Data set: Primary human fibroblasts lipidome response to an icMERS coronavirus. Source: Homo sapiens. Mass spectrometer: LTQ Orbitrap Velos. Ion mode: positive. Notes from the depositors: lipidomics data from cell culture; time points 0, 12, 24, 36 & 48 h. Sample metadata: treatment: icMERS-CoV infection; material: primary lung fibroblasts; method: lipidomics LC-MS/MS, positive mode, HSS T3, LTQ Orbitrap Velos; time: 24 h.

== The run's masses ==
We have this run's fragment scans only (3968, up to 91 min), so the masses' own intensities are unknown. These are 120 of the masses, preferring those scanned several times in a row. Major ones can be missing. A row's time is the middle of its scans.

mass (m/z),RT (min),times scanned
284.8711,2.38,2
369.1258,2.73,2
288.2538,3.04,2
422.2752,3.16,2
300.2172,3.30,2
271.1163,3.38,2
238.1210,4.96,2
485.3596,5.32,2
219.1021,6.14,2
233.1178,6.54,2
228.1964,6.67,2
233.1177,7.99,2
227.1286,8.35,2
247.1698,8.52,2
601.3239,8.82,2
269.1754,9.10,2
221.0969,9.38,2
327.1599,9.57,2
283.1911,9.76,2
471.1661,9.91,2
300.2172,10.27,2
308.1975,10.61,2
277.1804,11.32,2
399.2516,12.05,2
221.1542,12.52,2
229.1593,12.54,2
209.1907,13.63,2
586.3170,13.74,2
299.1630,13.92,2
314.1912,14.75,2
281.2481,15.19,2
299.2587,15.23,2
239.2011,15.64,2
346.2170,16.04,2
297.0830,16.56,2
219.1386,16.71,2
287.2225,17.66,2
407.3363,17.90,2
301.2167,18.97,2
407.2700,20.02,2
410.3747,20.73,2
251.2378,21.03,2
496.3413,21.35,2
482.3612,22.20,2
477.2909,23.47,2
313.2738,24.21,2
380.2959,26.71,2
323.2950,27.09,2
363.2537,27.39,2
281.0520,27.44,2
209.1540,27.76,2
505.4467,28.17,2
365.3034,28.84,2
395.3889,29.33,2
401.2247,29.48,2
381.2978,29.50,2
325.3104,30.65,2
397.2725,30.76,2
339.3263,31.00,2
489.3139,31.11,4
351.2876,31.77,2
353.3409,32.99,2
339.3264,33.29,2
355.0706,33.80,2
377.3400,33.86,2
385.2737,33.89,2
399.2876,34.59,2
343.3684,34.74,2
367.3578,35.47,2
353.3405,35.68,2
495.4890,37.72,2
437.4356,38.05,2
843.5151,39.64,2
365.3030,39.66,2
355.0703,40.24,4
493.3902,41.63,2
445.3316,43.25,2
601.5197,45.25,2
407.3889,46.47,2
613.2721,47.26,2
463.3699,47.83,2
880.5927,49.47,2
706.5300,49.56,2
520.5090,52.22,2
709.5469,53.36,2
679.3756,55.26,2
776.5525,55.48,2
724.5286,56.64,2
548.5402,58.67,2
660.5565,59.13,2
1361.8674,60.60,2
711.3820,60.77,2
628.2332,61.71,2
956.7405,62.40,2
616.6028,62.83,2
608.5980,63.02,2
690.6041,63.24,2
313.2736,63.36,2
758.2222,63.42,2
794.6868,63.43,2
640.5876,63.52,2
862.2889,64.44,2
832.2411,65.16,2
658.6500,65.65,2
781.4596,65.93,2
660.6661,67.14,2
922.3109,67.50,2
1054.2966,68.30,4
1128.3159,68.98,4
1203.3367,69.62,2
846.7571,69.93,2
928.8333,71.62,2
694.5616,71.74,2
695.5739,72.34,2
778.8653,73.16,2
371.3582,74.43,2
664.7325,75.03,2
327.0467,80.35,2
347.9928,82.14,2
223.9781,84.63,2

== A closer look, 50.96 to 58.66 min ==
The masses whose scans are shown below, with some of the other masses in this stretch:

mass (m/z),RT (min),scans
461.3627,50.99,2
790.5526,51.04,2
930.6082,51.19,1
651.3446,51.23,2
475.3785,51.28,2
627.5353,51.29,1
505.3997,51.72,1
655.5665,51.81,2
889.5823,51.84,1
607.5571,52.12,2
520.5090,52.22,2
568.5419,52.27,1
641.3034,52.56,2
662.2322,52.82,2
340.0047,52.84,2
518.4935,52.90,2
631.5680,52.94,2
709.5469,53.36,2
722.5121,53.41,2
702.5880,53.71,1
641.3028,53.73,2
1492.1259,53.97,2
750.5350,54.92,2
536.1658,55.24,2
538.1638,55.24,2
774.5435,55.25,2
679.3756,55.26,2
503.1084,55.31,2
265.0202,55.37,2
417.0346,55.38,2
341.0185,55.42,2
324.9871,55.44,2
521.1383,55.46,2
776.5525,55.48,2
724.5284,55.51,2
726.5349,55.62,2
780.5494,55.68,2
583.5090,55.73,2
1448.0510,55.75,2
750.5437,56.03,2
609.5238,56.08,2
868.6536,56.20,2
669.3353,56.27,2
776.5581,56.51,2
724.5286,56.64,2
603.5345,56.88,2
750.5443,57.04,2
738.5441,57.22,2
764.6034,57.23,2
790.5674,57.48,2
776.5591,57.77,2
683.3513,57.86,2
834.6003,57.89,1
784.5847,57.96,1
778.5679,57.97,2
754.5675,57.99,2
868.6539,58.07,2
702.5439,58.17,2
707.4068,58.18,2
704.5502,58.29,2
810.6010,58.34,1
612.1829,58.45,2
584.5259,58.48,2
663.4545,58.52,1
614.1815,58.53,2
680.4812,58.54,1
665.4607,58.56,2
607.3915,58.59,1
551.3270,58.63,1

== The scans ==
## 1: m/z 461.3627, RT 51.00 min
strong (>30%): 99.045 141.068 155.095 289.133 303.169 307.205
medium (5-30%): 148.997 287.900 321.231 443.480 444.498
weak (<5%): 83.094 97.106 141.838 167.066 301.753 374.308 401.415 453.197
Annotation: Ion formula probably C29H49O4+. This scan alone may not settle the call. Some main peaks are unassigned, so the spectrum may be mixed.

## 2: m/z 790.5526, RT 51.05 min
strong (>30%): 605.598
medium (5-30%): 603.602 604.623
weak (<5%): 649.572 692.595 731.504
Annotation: Ion formula probably C42H79NO10P+. What was isolated is the M+2 isotope of that ion.

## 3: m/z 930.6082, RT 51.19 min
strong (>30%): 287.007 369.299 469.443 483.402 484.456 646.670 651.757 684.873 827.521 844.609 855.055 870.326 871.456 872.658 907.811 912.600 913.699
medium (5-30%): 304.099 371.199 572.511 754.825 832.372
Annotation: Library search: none. No formula scored well. Neutral losses: H2O to 912.600, C3H2O3 to 844.609.

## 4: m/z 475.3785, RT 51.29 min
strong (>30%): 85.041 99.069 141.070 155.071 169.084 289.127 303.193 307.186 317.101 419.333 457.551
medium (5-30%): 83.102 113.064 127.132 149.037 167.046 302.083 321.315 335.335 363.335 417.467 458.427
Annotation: The ion is C30H51O4+. This scan alone may not settle the call. Some main peaks are unassigned, so the spectrum may be mixed.

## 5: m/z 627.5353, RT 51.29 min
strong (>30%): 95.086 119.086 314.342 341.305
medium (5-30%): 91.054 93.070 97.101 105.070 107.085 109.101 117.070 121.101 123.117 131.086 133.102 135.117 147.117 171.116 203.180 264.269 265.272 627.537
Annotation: Ion formula probably C41H71O4+.
Peaks:
- 627.537 precursor
- 341.305 C21H41O3+
- 203.180 C15H23+
- 171.116 C13H15+
- 147.117 C11H15+
- 135.117 C10H15+
- 133.102 C10H13+
- 131.086 C10H11+
- 123.117 C9H15+
- 121.101 C9H13+
- 119.086 C9H11+
- 117.070 C9H9+
- 109.101 C8H13+
- 107.085 C8H11+
- 105.070 C8H9+
- 97.101 C7H13+
- 95.086 C7H11+
- 93.070 C7H9+
- 91.054 C7H7+

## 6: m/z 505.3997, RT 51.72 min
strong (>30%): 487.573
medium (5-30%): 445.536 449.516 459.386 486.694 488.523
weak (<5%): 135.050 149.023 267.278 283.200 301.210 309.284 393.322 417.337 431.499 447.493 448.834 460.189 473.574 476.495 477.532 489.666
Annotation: Ion formula probably C30H53N2O4+. This scan alone may not settle the call. Some main peaks are unassigned, so the spectrum may be mixed.

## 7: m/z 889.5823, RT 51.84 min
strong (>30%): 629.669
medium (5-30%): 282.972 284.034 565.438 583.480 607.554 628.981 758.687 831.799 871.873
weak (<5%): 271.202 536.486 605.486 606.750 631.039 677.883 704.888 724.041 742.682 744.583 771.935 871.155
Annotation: Ion formula probably C47H86O13P+. This ion alone may not settle the call. Some main peaks are unassigned, so the spectrum may be mixed.

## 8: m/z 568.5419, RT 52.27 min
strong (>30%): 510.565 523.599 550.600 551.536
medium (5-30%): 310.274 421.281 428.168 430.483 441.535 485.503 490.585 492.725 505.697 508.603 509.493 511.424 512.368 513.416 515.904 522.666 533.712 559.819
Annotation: Likely inorganic or metal-containing ion.

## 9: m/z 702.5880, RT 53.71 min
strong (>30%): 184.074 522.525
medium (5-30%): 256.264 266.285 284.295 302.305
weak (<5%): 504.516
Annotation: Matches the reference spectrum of HexCer 34:0;O2: C40H79NO8, ion [M+H]+. Only the total of carbons and double bonds is known.
Peaks:
- 522.525 C34H68NO2+
- 504.516 C34H66NO+
- 302.305 C18H40NO2+
- 284.295 C18H38NO+
- 266.285 C18H36N+
- 256.264 C16H34NO+

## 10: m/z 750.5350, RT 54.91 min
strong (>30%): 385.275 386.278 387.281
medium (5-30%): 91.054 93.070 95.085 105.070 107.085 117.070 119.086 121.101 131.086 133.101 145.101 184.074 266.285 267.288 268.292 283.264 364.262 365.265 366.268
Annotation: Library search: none. No formula scored well. By mass alone: 145.101 C11H13+, 133.101 C10H13+, 131.086 C10H11+, 121.101 C9H13+, 119.086 C9H11+, 117.070 C9H9+, 107.085 C8H11+, 105.070 C8H9+, 95.085 C7H11+, 93.070 C7H9+, 91.054 C7H7+.

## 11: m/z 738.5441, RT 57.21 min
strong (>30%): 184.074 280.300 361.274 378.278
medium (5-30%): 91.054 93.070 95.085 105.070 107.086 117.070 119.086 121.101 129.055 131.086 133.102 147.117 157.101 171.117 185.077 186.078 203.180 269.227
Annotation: The ion is C42H77NO7P+.
Peaks:
- 378.278 C19H41NO4P+
- 361.274 C23H37O3+
- 280.300 C19H38N+
- 269.227 C20H29+
- 203.180 C15H23+
- 184.074 C5H15NO4P+
- 171.117 C13H15+
- 157.101 C12H13+
- 147.117 C11H15+
- 133.102 C10H13+
- 131.086 C10H11+
- 129.055 C6H9O3+
- 121.101 C9H13+
- 119.086 C9H11+
- 117.070 C9H9+
- 107.086 C8H11+
- 105.070 C8H9+
- 95.085 C7H11+
- 93.070 C7H9+
- 91.054 C7H7+

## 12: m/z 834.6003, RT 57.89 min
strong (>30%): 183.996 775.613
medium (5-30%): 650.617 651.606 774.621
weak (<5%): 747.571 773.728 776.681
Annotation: Ion formula probably C48H85NO8P+. This scan alone may not settle the call.

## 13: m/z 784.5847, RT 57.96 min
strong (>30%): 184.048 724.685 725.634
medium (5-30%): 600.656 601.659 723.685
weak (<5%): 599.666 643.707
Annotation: Ion formula probably C44H83NO8P+. This scan alone may not settle the call. Some main peaks are unassigned, so the spectrum may be mixed.

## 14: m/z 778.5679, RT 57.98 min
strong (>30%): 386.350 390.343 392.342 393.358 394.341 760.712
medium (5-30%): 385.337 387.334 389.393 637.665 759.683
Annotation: Ion formula probably C45H79NO7P+. What was isolated is the M+2 isotope of that ion.

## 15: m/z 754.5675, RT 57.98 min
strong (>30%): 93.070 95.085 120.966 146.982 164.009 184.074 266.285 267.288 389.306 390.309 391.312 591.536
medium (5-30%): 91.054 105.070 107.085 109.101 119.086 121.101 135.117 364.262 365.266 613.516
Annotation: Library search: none. No formula scored well. By mass alone: 135.117 C10H15+, 121.101 C9H13+, 119.086 C9H11+, 109.101 C8H13+, 107.085 C8H11+, 105.070 C8H9+, 95.085 C7H11+, 93.070 C7H9+, 91.054 C7H7+. Often a marker: 91.054 (benzyl or tropylium); isomers are possible.

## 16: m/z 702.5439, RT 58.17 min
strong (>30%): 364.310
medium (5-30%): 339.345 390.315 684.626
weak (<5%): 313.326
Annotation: Ion formula probably C39H77NO7P+. Likely class: Glycerophospholipids.
Peaks:
- 390.315 C21H45NO3P+

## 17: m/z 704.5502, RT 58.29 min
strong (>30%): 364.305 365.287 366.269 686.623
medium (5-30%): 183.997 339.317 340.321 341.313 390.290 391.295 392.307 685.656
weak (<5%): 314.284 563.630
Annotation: Ion formula probably C39H77NO7P+. What was isolated is the M+2 isotope of that ion.

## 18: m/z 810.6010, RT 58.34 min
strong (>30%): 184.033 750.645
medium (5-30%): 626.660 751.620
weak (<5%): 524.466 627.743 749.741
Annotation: Ion formula probably C46H85NO8P+.

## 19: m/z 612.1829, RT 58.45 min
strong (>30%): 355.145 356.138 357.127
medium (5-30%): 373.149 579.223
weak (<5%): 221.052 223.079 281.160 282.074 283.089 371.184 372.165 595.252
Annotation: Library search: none. Ranked ion formulas (unconfirmed): C29H30N3O12+ 0.11.

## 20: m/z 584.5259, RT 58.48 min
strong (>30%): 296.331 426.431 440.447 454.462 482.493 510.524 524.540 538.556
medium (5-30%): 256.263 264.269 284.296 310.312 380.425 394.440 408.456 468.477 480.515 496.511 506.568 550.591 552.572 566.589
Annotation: The ion is C35H70NO5+. Likely class: Glycerolipids.
Peaks:
- 510.524 C33H68NO2+ (loss of C2H2O3)
- 496.511 C32H66NO2+ (loss of C3H4O3)
- 482.493 C31H64NO2+
- 480.515 C32H66NO+
- 468.477 C30H62NO2+
- 454.462 C29H60NO2+
- 440.447 C28H58NO2+
- 426.431 C27H56NO2+
- 408.456 C28H58N+
- 394.440 C27H56N+
- 380.425 C26H54N+
- 310.312 C20H40NO+
- 296.331 C20H42N+
- 284.296 C18H38NO+
- 264.269 C18H34N+
- 256.263 C16H34NO+

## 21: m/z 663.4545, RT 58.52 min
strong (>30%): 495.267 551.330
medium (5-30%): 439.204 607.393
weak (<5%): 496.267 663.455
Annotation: [M+H]+ of C42H63O4P, probably Tris(2,4-di-tert-butylphenyl)phosphate, CC(C)(C)c1ccc(OP(=O)(Oc2ccc(C(C)(C)C)cc2C(C)(C)C)Oc2ccc(C(C)(C)C)cc2C(C)(C)C)c(C(C)(C)C)c1.
Peaks:
- 663.455 precursor
- 607.393 C38H56O4P+ (loss of C4H8)
- 551.330 C34H48O4P+
- 495.267 C30H40O4P+
- 439.204 C26H32O4P+
Chance of each structure for C42H63O4P [M+H]+:
- Tris(2,4-di-tert-butylphenyl)phosphate, CC(C)(C)c1ccc(OP(=O)(Oc2ccc(C(C)(C)C)cc2C(C)(C)C)Oc2ccc(C(C)(C)C)cc2C(C)(C)C)c(C(C)(C)C)c1 0.80
- tris(3,5-ditert-butylphenyl) phosphate, CC(C)(C)c1cc(OP(=O)(Oc2cc(C(C)(C)C)cc(C(C)(C)C)c2)Oc2cc(C(C)(C)C)cc(C(C)(C)C)c2)cc(C(C)(C)C)c1 0.04
- something else 0.16

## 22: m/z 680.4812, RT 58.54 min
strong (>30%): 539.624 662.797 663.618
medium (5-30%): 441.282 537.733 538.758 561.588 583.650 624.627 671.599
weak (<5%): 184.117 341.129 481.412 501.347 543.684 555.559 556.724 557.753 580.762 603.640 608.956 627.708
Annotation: Ion formula probably C42H67NO4P+. This ion alone may not settle the call. Some main peaks are unassigned, so the spectrum may be mixed.

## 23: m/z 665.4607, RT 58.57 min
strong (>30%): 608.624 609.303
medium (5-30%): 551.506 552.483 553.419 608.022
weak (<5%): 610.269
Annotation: The ion is C42H64O4P+. What was isolated is the M+2 isotope of that ion.

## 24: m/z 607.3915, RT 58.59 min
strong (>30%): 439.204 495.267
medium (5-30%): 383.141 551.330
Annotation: Ion C38H56O4P+, likely [M+H]+ of C38H55O4P; structure open. Likely class: Organic phosphoric acids and derivatives.
Peaks:
- 551.330 C34H48O4P+ (loss of C4H8)
- 495.267 C30H40O4P+
- 439.204 C26H32O4P+
- 383.141 C22H24O4P+
Chance of each structure for C38H55O4P [M+H]+:
- CC(C)(C)c1ccc(OP(=O)(Oc2ccc(C(C)(C)C)cc2C(C)(C)C)Oc2ccc(C(C)(C)C)cc2C(C)(C)C)cc1 (in silico) 0.16
- (2-tert-butylphenyl) bis(2,4-ditert-butylphenyl) phosphate, CC(C)(C)c1ccc(OP(=O)(Oc2ccccc2C(C)(C)C)Oc2ccc(C(C)(C)C)cc2C(C)(C)C)c(C(C)(C)C)c1 0.04
- something else 0.80

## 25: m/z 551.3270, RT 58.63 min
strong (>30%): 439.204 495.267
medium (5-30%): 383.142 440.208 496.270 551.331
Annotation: Ion C34H48O4P+, likely [M+H]+ of C34H47O4P; structure open.
Peaks:
- 551.331 precursor
- 495.267 C30H40O4P+ (loss of C4H8)
- 439.204 C26H32O4P+
- 383.142 C22H24O4P+
Chance of each structure for C34H47O4P [M+H]+:
- bis(2,4-ditert-butylphenyl) phenyl phosphate, CC(C)(C)c1ccc(OP(=O)(Oc2ccccc2)Oc2ccc(C(C)(C)C)cc2C(C)(C)C)c(C(C)(C)C)c1 0.19
- CC(C)(C)c1ccc(OP(=O)(Oc2ccc(C(C)(C)C)cc2)Oc2ccc(C(C)(C)C)cc2C(C)(C)C)cc1 (in silico) 0.03
- something else 0.78

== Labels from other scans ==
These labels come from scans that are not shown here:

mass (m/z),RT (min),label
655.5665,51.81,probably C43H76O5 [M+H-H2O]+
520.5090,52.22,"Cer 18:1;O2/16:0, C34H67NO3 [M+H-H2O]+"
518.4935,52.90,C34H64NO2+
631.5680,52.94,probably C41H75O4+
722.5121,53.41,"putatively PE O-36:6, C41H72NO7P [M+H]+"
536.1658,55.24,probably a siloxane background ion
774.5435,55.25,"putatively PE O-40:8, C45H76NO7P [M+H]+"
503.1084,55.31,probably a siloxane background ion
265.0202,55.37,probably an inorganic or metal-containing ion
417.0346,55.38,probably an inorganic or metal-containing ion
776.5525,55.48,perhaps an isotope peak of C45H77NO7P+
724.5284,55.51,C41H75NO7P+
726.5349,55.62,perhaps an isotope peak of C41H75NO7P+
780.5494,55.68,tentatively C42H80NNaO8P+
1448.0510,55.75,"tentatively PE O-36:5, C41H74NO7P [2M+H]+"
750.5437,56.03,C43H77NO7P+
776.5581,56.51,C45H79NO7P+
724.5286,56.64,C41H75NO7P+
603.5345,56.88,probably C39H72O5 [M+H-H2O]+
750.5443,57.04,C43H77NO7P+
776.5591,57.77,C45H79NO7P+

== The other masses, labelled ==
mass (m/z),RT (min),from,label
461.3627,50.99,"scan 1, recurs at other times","tentatively C29H49O4+ (the spectrum may be mixed) (perhaps background, or a peak's tail)"
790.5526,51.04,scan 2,perhaps an isotope peak of C42H79NO10P+
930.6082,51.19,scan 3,unknown
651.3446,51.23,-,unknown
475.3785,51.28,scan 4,probably C30H51O4+ (the spectrum may be mixed)
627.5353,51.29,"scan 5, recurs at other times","tentatively C41H71O4+ (perhaps background, or a peak's tail)"
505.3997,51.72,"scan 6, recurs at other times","tentatively C30H53N2O4+ (the spectrum may be mixed) (perhaps background, or a peak's tail)"
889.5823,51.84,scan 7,tentatively C47H86O13P+ (the spectrum may be mixed)
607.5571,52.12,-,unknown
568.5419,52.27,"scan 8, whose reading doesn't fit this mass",unknown
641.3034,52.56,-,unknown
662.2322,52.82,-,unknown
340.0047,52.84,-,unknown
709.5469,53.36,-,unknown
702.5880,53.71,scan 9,"putatively HexCer 34:0;O2, C40H79NO8 [M+H]+"
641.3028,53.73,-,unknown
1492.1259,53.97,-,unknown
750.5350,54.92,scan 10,unknown
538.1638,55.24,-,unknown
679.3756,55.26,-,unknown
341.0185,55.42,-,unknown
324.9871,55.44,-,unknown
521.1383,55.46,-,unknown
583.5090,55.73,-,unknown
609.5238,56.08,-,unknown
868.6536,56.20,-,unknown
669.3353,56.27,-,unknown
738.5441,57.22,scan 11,C42H77NO7P+
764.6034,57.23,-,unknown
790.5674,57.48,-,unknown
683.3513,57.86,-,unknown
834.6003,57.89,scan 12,tentatively C48H85NO8P+
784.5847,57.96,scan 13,tentatively C44H83NO8P+ (the spectrum may be mixed)
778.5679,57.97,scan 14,perhaps an isotope peak of C45H79NO7P+
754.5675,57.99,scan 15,unknown
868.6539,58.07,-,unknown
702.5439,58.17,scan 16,tentatively C39H77NO7P+
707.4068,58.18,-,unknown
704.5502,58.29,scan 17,perhaps an isotope peak of C39H77NO7P+
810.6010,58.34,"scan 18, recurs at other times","tentatively C46H85NO8P+ (perhaps background, or a peak's tail)"
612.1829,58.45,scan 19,unknown
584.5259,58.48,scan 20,C35H70NO5+
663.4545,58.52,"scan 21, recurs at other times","likely Tris(2,4-di-tert-butylphenyl)phosphate, C42H63O4P [M+H]+, usually a lab contaminant (perhaps background, or a peak's tail)"
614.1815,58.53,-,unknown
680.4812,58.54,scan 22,tentatively C42H67NO4P+ (the spectrum may be mixed)
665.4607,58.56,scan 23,perhaps an isotope peak of C42H64O4P+
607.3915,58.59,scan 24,probably C38H55O4P [M+H]+
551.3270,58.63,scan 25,probably C34H47O4P [M+H]+